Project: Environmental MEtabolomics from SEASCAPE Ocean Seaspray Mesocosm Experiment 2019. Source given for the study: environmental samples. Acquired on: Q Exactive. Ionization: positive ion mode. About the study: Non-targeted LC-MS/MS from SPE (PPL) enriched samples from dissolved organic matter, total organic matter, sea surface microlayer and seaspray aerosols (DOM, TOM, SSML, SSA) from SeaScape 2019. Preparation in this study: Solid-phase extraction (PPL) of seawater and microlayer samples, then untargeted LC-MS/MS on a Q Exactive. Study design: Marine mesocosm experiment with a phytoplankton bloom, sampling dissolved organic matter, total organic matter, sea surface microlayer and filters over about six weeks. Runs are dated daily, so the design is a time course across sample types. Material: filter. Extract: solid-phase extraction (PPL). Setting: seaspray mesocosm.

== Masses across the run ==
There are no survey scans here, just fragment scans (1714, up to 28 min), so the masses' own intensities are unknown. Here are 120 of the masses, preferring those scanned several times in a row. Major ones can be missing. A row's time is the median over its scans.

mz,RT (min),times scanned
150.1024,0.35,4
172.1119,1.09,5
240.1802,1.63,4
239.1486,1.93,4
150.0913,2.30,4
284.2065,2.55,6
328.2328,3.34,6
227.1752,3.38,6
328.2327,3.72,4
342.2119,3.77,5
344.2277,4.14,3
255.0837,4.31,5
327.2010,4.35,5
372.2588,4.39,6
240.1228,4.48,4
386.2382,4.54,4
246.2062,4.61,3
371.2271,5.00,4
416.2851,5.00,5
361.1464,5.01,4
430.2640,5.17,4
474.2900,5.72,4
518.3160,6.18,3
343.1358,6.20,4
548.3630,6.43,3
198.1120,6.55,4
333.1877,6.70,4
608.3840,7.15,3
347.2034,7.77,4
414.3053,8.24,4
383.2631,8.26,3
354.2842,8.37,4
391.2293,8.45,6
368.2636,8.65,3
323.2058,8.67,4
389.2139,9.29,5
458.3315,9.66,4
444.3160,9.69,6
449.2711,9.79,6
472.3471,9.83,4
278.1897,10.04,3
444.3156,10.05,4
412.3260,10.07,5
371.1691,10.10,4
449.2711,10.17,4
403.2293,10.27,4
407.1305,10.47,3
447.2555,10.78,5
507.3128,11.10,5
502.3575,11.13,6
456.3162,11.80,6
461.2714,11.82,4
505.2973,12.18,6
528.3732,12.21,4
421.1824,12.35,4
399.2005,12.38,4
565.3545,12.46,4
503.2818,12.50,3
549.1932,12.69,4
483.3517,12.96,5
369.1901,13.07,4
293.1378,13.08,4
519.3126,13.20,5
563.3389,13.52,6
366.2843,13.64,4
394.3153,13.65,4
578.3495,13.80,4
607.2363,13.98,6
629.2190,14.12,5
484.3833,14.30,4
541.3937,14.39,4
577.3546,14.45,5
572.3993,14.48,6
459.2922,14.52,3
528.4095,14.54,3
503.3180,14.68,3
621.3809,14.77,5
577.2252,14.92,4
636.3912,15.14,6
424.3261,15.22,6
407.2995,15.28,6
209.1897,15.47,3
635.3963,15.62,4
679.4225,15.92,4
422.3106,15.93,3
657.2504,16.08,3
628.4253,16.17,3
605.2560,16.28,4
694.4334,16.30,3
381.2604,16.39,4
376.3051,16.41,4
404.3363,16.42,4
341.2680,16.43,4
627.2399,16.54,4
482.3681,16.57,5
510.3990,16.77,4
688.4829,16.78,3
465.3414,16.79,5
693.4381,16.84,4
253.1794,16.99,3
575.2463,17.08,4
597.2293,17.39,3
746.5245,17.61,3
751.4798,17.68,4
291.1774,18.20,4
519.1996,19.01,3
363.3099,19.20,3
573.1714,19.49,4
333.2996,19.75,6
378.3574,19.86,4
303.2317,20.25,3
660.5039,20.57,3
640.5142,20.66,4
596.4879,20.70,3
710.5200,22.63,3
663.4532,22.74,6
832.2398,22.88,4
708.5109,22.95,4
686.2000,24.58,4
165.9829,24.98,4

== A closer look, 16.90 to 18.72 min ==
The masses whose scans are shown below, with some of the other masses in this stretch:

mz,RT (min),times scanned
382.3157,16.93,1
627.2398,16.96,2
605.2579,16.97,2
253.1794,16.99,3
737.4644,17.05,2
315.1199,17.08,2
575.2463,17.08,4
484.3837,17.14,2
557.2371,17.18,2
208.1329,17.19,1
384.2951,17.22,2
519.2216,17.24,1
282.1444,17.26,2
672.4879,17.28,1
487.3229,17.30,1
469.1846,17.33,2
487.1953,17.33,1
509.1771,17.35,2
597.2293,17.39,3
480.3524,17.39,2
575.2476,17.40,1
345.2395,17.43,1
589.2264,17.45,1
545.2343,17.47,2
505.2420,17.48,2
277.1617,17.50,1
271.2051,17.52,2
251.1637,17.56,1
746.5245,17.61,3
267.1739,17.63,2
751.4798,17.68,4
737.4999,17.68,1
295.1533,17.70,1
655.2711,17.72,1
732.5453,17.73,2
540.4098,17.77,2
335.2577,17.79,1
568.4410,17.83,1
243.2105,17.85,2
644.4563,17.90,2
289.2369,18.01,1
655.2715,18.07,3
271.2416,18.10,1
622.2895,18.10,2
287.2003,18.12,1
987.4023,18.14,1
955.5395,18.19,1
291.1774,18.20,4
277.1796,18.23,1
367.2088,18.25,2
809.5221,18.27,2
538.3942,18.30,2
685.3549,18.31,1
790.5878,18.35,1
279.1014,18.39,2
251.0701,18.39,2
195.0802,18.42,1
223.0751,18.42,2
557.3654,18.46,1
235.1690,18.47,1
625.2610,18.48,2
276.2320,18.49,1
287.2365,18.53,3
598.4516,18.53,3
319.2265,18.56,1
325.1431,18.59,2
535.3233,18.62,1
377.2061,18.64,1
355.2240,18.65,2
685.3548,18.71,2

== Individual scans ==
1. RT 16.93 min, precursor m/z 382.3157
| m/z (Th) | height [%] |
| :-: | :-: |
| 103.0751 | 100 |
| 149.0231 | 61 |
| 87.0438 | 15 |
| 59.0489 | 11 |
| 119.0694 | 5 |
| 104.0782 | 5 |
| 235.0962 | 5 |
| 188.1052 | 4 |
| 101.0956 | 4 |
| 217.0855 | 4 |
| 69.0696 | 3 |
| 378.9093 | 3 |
Small ions: 103.0751 C5H11O2+, 87.0438 C4H7O2+, 59.0489 C3H7O+.

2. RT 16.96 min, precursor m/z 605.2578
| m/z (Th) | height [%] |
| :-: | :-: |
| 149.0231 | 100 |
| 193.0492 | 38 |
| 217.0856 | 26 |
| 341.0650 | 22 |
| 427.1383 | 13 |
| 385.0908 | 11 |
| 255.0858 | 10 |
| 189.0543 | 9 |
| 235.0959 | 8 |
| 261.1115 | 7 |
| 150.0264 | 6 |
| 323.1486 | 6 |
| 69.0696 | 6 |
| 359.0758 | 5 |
Fragment formulas: 193.0492 C10H9O4+, 149.0231 C8H5O3+. C31H41O12+; most likely C31H40O12 as [M+H]+. No structure assigned.

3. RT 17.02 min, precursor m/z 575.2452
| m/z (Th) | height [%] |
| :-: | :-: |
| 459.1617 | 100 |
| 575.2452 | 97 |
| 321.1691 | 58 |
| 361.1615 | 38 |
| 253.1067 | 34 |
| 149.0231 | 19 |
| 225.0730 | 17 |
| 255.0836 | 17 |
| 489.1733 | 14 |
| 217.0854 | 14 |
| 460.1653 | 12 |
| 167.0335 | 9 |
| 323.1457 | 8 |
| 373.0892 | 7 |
C28H40NaO11+; most likely C28H40O11 as [M+Na]+. No structure assigned.

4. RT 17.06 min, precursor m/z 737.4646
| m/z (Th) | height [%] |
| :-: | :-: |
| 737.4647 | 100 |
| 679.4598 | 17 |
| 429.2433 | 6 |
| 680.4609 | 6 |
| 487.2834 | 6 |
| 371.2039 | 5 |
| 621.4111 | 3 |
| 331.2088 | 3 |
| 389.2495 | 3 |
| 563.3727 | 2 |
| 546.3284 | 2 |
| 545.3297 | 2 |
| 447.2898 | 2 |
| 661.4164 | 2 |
Assigned ions: 389.2495 C18H38NaO7+, 371.2039 C17H32NaO7+, 331.2088 C15H32NaO6+. Ion formula probably C35H70NaO14+.

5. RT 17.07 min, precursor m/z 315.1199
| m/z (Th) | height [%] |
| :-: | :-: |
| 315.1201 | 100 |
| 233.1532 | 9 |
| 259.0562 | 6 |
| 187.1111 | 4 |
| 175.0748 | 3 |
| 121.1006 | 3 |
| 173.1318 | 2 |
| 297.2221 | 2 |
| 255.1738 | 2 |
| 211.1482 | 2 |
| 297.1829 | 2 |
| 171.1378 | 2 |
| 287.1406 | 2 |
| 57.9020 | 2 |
Ion formula probably C16H20NaO5+. A better scan would help confirm this.

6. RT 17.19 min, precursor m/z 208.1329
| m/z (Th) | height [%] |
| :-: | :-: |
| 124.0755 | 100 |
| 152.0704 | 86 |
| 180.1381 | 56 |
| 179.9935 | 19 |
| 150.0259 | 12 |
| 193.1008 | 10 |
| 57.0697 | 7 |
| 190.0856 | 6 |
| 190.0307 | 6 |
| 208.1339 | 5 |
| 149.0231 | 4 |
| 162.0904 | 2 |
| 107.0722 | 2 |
Composition C12H18NO2+; not identified further.

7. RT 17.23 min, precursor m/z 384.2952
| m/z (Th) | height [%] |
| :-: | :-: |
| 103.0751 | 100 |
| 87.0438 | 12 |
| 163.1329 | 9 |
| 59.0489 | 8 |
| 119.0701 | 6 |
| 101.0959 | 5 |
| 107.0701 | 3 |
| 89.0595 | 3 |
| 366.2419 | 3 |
C18H42NO7+; most likely C18H38O7 as [M+NH4]+. No structure assigned. Likely class: Organooxygen compounds.
Possible structures for C18H38O7 [M+NH4]+ (probability): CCCCOCCOCCOCOCOCCOCCOCCCC (in silico), p=0.21 | none of these, p=0.79

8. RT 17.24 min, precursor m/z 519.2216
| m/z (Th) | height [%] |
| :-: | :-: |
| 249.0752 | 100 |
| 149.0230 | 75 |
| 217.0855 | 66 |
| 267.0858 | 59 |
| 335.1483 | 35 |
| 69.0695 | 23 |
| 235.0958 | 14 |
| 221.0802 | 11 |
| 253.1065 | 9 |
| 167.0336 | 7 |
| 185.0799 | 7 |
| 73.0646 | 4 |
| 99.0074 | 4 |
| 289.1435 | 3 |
Level 4: C27H35O10+.

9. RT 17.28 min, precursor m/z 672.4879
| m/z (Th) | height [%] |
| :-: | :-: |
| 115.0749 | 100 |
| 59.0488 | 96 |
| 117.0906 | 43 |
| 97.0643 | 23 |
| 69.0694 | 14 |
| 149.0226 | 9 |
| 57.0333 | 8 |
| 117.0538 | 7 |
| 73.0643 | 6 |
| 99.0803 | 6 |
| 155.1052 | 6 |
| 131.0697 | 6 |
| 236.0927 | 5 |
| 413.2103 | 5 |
C33H70NO12+; most likely C33H66O12 as [M+NH4]+. No structure assigned. Likely class: Organooxygen compounds.
Possible structures (probability): CC(O)COC(C)COC(C)COC(C)COC(C)COC(C)COC(C)COC(C)COC(C)COC(C)COCC1CO1 as [M+NH4]+ (in silico), p=0.15 | CC(O)COC(C)COC(C)COCCN(CCOCC(C)OCC(C)OCC(C)O)CCOC(C)COC(C)COC(C)CO as [M+H]+, p=0.13 | none of these, p=0.72

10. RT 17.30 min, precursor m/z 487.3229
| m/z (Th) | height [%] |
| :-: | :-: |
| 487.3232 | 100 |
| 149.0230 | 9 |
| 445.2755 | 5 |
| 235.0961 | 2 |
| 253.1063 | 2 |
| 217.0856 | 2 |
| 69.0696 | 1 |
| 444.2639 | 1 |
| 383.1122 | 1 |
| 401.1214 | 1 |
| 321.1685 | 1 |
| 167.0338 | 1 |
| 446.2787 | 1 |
Composition C24H48NaO8+; not identified further. A better scan would help confirm this.
Possible structures for C24H48O8 [M+Na]+ (probability): CCCCCCCCC(=O)OCCOCCOCCOCCOCCOCCOC(C)C, p=0.07 | C=CCOCCOCCOCCOCCOCCOCCOCCOCCCCCCC, p=0.04 | C=CCOCC(C)OCC(C)OCC(C)OCC(C)OCC(C)OCC(C)OCC(C)O (in silico), p=0.03 | none of these, p=0.86

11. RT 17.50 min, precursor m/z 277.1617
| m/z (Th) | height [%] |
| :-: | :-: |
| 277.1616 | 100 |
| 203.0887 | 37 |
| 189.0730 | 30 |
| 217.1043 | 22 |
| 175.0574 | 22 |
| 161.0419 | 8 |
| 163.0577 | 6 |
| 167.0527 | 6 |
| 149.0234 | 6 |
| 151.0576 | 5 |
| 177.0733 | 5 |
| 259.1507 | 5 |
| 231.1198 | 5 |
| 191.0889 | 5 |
Assigned ions: 203.0887 C13H15S+, 189.0730 C12H13S+. Composition C17H25OS+; not identified further.

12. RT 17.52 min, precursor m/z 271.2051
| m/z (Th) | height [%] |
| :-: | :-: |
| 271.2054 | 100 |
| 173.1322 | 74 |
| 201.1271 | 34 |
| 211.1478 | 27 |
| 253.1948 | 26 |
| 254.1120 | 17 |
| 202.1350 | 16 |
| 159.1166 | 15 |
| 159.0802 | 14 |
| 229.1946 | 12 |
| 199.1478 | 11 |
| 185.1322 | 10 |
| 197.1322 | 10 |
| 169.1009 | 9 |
Composition C19H27O+; not identified further.

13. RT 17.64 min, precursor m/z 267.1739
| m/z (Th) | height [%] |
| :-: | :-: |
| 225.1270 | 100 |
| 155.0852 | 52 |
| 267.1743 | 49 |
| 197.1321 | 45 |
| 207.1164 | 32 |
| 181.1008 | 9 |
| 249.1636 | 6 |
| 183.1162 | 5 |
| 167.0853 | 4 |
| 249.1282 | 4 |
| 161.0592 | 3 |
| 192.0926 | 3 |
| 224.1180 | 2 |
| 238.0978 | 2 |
Composition C19H23O+; not identified further.

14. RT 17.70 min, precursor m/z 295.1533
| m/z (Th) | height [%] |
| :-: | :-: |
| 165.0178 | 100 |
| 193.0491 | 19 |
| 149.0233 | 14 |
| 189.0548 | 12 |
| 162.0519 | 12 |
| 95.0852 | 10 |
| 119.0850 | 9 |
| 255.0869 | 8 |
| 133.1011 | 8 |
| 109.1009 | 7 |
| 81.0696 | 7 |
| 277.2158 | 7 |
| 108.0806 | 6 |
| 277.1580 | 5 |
C16H23O5+; most likely C16H22O5 as [M+H]+. No structure assigned. Likely class: Benzene and substituted derivatives.

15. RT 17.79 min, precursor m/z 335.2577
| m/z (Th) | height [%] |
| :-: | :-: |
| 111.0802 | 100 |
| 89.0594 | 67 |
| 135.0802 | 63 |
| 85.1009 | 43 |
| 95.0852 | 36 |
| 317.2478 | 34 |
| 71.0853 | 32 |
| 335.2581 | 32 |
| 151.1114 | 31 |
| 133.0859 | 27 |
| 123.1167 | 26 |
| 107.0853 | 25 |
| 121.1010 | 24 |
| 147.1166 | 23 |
C21H35O3+; most likely C21H34O3 as [M+H]+. No structure assigned.

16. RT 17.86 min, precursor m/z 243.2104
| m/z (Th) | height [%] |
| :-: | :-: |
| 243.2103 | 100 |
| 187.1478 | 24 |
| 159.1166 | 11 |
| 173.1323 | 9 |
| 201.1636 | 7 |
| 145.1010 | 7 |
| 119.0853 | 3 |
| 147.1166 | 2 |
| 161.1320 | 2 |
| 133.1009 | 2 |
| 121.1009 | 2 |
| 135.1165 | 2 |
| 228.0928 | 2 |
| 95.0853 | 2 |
Composition C18H27+; not identified further.
Possible structures for C18H28O [M+H-H2O]+ (probability): CCC=CCC=CCC=CC=CC(O)CC=CCC (in silico), p=0.04 | CCC=CCC=CC=CC(O)CC=CCC=CCC (in silico), p=0.03 | CCC=CCC=CCC=CCC=CC=CC(O)CC (in silico), p=0.03 | none of these, p=0.90

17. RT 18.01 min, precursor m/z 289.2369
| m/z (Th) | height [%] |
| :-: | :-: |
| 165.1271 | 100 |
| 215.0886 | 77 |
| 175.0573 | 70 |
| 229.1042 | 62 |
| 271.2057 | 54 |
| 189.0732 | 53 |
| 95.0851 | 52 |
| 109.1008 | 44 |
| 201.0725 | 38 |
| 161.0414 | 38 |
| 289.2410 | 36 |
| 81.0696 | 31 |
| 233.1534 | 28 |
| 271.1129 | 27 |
Ion formula probably C16H33O4+. This spectrum alone may not be enough to confirm it.

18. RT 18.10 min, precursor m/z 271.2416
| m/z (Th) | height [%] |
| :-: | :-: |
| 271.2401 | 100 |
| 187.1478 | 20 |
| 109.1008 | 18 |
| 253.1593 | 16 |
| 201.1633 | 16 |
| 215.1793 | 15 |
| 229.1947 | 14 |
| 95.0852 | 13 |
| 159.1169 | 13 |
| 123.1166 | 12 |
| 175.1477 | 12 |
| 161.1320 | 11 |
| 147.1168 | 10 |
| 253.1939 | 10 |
Composition C20H31+; not identified further.

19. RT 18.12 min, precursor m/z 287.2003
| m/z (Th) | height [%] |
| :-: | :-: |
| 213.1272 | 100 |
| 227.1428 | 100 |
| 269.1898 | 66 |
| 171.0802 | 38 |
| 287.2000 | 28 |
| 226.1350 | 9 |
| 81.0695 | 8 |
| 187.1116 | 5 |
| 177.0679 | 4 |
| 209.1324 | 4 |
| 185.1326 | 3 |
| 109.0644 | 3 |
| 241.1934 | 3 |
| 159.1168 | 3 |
Composition C19H27O2+; not identified further. Likely class: Prenol lipids.

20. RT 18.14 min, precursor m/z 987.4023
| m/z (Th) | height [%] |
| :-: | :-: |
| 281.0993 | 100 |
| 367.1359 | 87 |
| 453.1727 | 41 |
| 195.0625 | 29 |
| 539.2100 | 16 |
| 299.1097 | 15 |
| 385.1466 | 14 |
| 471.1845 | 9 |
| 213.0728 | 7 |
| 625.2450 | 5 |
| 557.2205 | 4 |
Peaks explained: 453.1727 C20H30NaO10+, 367.1359 C16H24NaO8+, 281.0993 C12H18NaO6+, 195.0625 C8H12NaO4+. C44H68NaO23+; most likely C44H68O23 as [M+Na]+. No structure assigned. Likely class: Carboxylic acids and derivatives.
Possible structures for C44H68O23 [M+Na]+ (probability): CC(O)CC(=O)OC(C)CC(=O)OC(C)CC(=O)OC(C)CC(=O)OC(C)CC(=O)OC(C)CC(=O)OC(C)CC(=O)OC(C)CC(=O)OC(C)CC(=O)OC(C)CC(=O)OC(C)CC(=O)O (in silico), p=0.22 | none of these, p=0.78

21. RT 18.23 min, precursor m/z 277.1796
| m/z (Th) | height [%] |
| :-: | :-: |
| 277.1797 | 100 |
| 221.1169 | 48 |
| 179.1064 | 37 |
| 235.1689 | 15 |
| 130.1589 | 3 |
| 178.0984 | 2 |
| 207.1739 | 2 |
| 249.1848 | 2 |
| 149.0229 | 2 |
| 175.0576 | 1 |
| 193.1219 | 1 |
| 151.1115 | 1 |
Assigned ions: 221.1169 C13H17O3+, 179.1064 C11H15O2+. Composition C17H25O3+; not identified further.

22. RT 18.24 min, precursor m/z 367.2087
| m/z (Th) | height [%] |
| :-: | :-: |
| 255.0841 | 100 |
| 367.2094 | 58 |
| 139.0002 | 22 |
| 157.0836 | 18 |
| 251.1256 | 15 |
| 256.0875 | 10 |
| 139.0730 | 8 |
C18H32NaO6+; most likely C18H32O6 as [M+Na]+. No structure assigned. Likely class: Fatty Acyls.

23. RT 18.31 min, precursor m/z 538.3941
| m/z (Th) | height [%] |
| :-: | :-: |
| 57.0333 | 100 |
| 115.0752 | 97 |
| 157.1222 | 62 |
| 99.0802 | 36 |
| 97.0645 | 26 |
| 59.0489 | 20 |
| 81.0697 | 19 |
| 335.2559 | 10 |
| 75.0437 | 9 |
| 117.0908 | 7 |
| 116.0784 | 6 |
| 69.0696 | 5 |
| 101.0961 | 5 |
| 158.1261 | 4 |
C27H56NO9+; most likely C27H52O9 as [M+NH4]+. No structure assigned. Likely class: Organooxygen compounds.

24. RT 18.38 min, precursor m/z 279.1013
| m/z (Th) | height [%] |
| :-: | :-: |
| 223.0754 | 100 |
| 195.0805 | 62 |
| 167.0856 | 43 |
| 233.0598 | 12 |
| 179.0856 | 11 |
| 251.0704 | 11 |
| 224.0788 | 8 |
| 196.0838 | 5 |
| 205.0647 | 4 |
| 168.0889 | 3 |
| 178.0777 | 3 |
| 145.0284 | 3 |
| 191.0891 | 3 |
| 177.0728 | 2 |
C18H15O3+; most likely C18H14O3 as [M+H]+. No structure assigned.
Possible structures for C18H14O3 [M+H]+ (probability): 2-ethoxy-3-phenylnaphthalene-1,4-dione, CCOC1=C(c2ccccc2)C(=O)c2ccccc2C1=O, p=0.34 | 2-ethoxy-6-phenylnaphthalene-1,4-dione, CCOC1=CC(=O)c2cc(-c3ccccc3)ccc2C1=O, p=0.12 | 2-(4-ethoxyphenyl)naphthalene-1,4-dione, CCOc1ccc(C2=CC(=O)c3ccccc3C2=O)cc1, p=0.05 | 2-ethoxy-5-phenylnaphthalene-1,4-dione, CCOC1=CC(=O)c2c(cccc2-c2ccccc2)C1=O, p=0.03 | none of these, p=0.46

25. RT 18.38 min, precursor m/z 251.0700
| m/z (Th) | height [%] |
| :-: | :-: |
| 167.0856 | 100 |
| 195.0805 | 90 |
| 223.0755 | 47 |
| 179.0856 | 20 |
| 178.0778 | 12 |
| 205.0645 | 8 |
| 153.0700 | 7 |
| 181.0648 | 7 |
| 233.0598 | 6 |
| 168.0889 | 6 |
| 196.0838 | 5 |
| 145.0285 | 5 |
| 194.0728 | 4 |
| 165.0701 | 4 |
Composition C16H11O3+; not identified further.

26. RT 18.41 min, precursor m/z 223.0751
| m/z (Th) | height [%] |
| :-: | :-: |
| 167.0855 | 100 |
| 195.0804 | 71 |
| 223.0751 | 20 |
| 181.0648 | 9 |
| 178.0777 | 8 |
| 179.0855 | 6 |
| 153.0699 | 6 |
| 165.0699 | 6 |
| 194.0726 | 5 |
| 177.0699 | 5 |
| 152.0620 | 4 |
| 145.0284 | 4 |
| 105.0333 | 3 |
Fragments: 195.0804 C14H11O+, 181.0648 C13H9O+, 167.0855 C13H11+. Composition C15H11O2+; not identified further.

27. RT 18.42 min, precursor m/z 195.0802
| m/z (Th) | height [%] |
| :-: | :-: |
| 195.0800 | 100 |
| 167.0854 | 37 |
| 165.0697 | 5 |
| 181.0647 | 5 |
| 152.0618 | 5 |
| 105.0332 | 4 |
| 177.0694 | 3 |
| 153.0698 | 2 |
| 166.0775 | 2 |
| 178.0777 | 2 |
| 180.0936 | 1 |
Assigned ions: 181.0647 C13H9O+, 177.0694 C14H9+, 167.0854 C13H11+, 165.0697 C13H9+, 153.0698 C12H9+, 105.0332 C7H5O+. Composition C14H11O+; not identified further.

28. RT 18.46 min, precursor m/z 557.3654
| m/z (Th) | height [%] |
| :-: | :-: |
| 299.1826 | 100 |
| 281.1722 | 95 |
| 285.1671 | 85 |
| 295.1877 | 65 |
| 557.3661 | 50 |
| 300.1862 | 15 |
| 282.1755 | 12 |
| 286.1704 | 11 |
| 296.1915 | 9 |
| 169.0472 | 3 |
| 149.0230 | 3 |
C28H54NaO9+; most likely C28H54O9 as [M+Na]+. No structure assigned.

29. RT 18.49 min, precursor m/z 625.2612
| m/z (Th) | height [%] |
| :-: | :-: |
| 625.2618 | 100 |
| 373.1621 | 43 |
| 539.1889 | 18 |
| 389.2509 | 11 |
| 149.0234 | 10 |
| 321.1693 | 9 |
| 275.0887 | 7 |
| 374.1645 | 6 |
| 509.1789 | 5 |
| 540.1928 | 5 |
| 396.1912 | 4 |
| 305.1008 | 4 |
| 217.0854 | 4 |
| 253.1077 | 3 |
Fragments: 373.1621 C19H26NaO6+, 321.1693 C18H25O5+, 149.0234 C8H5O3+. C32H42NaO11+; most likely C32H42O11 as [M+Na]+. No structure assigned.

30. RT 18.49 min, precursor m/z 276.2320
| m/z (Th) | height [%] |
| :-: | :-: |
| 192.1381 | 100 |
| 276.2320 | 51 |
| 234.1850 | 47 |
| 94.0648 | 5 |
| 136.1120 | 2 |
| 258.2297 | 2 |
C18H30NO+; most likely C18H29NO as [M+H]+. No structure assigned.
Possible structures for C18H29NO [M+H]+ (probability): N-[2,6-di(propan-2-yl)phenyl]hexanamide, CCCCCC(=O)Nc1c(C(C)C)cccc1C(C)C, p=0.43 | N-(4-propan-2-ylphenyl)nonanamide, CCCCCCCCC(=O)Nc1ccc(C(C)C)cc1, p=0.07 | none of these, p=0.50

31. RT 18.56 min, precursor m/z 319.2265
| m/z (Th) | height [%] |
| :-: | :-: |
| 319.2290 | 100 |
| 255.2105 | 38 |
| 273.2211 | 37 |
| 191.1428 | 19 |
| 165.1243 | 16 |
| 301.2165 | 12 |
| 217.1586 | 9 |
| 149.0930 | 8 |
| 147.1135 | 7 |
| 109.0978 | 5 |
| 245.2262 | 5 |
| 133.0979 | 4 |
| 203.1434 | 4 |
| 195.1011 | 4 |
C20H30O3, [M+H]+: Steviol or an isomer (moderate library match). C=C1CC23CCC4C(C)(C(=O)O)CCCC4(C)C2CCC1(O)C3. Class: Prenol lipids.

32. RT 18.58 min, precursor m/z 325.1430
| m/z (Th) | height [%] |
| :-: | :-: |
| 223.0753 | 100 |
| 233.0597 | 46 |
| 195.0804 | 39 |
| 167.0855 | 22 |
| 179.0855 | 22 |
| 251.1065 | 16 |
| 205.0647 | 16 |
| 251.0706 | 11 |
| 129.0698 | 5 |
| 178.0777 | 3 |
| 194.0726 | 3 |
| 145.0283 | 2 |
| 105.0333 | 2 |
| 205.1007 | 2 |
Fragment formulas: 223.0753 C15H11O2+, 195.0804 C14H11O+, 179.0855 C14H11+, 167.0855 C13H11+. Composition C20H21O4+; not identified further.

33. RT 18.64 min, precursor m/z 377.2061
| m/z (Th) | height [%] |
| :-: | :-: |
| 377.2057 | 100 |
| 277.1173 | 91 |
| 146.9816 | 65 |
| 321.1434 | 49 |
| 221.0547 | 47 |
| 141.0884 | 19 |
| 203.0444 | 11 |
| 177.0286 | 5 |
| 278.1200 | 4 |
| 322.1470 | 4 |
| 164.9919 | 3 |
C16H35NaO6P+; most likely C16H35O6P as [M+Na]+. No structure assigned.
Possible structures for C16H35O6P [M+Na]+ (probability): CCCCOCCOP(=O)(OCCCC)OCCOCCCC (in silico), p=0.22 | none of these, p=0.78

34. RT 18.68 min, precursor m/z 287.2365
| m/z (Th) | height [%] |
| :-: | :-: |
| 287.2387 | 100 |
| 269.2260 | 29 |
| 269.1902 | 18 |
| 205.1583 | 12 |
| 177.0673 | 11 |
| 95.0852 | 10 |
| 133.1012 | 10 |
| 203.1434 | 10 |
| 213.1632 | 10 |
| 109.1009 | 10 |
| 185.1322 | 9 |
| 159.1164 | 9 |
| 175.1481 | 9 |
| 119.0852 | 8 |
Losses from the precursor: H2O to 269.2260. Small ions: 159.1164 C12H15+, 133.1012 C10H13+, 119.0852 C9H11+, 109.1009 C8H13+, 95.0852 C7H11+.

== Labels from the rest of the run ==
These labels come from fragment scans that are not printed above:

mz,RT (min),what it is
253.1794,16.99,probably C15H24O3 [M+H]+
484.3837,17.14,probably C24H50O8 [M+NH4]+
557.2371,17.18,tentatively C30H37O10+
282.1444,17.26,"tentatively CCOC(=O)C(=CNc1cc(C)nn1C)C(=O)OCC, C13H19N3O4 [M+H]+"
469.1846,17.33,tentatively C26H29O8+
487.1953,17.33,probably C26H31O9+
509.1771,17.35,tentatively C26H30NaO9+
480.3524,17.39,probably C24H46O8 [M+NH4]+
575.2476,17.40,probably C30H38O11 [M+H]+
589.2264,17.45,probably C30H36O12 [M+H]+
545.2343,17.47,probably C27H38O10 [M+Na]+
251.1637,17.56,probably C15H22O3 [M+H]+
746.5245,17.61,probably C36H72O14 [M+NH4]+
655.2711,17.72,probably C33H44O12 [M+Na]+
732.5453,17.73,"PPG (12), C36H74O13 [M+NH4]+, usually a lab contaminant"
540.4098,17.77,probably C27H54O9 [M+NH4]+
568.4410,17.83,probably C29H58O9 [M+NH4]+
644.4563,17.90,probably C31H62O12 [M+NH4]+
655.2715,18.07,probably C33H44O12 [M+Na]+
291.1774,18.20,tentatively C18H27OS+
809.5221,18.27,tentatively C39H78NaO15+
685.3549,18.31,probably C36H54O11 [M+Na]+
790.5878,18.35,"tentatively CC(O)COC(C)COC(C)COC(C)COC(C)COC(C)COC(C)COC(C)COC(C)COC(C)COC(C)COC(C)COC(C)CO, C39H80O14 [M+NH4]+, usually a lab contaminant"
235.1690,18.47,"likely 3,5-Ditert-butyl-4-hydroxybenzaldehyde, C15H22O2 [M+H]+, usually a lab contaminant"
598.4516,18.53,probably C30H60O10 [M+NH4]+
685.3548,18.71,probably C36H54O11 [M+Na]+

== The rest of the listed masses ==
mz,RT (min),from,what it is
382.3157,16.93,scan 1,unknown
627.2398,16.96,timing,probably [M+Na]+ of the molecule that gives 605.2579 (C31H40O12)
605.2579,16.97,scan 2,probably C31H40O12 [M+H]+
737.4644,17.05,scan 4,tentatively C35H70NaO14+
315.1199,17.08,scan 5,tentatively C16H20NaO5+
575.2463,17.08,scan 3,probably C28H40O11 [M+Na]+
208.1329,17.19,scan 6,C12H18NO2+
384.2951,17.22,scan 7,probably C18H38O7 [M+NH4]+
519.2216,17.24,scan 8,C27H35O10+
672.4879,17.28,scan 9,probably C33H66O12 [M+NH4]+
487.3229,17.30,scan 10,probably C24H48NaO8+
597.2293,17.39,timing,probably [M+Na]+ of the molecule that gives 575.2476 (C30H38O11)
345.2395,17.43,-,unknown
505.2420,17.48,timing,probably [M+H-H2O]+ of the molecule that gives 545.2343 (C27H38O10)
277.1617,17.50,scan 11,C17H25OS+
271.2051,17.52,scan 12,C19H27O+
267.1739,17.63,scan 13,C19H23O+
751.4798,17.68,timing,probably [M+Na]+ of the molecule that gives 746.5245 (C36H72O14)
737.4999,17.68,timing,"probably [M+Na]+ of the molecule that gives 732.5453 (PPG (12)), usually a lab contaminant"
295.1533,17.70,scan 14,probably C16H22O5 [M+H]+
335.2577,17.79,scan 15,probably C21H34O3 [M+H]+
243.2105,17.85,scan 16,C18H27+
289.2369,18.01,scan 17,tentatively C16H33O4+
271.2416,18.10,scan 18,C20H31+
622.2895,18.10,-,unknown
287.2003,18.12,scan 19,C19H27O2+
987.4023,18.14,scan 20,probably C44H68O23 [M+Na]+
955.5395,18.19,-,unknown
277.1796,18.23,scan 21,C17H25O3+
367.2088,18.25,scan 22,probably C18H32O6 [M+Na]+
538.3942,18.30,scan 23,probably C27H52O9 [M+NH4]+
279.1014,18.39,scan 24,probably C18H14O3 [M+H]+
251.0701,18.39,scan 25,C16H11O3+
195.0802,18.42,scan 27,C14H11O+
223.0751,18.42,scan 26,C15H11O2+
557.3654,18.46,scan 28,probably C28H54O9 [M+Na]+
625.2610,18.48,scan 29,probably C32H42O11 [M+Na]+
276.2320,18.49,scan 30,probably C18H29NO [M+H]+
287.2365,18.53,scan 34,unknown
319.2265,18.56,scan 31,"tentatively Steviol or an isomer, C20H30O3 [M+H]+"
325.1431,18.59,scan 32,C20H21O4+
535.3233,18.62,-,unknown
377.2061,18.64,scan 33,probably C16H35O6P [M+Na]+
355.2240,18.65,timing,probably [M+H]+ of the molecule that gives 377.2061 (C16H35O6P)

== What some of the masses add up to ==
- At 16.97 min, 2 masses probably come from one molecule, C31H40O12: 605.2579 [M+H]+ and 627.2398 [M+Na]+.
- At 17.40 min, 2 masses probably come from one molecule, C30H38O11: 575.2476 [M+H]+ and 597.2293 [M+Na]+.
- At 17.47 min, 2 masses probably come from one molecule, C27H38O10: 545.2343 [M+Na]+ and 505.2420 [M+H-H2O]+.
- At 17.61 min, 2 masses probably come from one molecule, C36H72O14: 746.5245 [M+NH4]+ and 751.4798 [M+Na]+.
- At 17.73 min, 2 masses probably come from one molecule, PPG (12) (C36H74O13), usually a lab contaminant: 732.5453 [M+NH4]+ and 737.4999 [M+Na]+.
- At 18.64 min, 2 masses probably come from one molecule, C16H35O6P: 377.2061 [M+Na]+ and 355.2240 [M+H]+.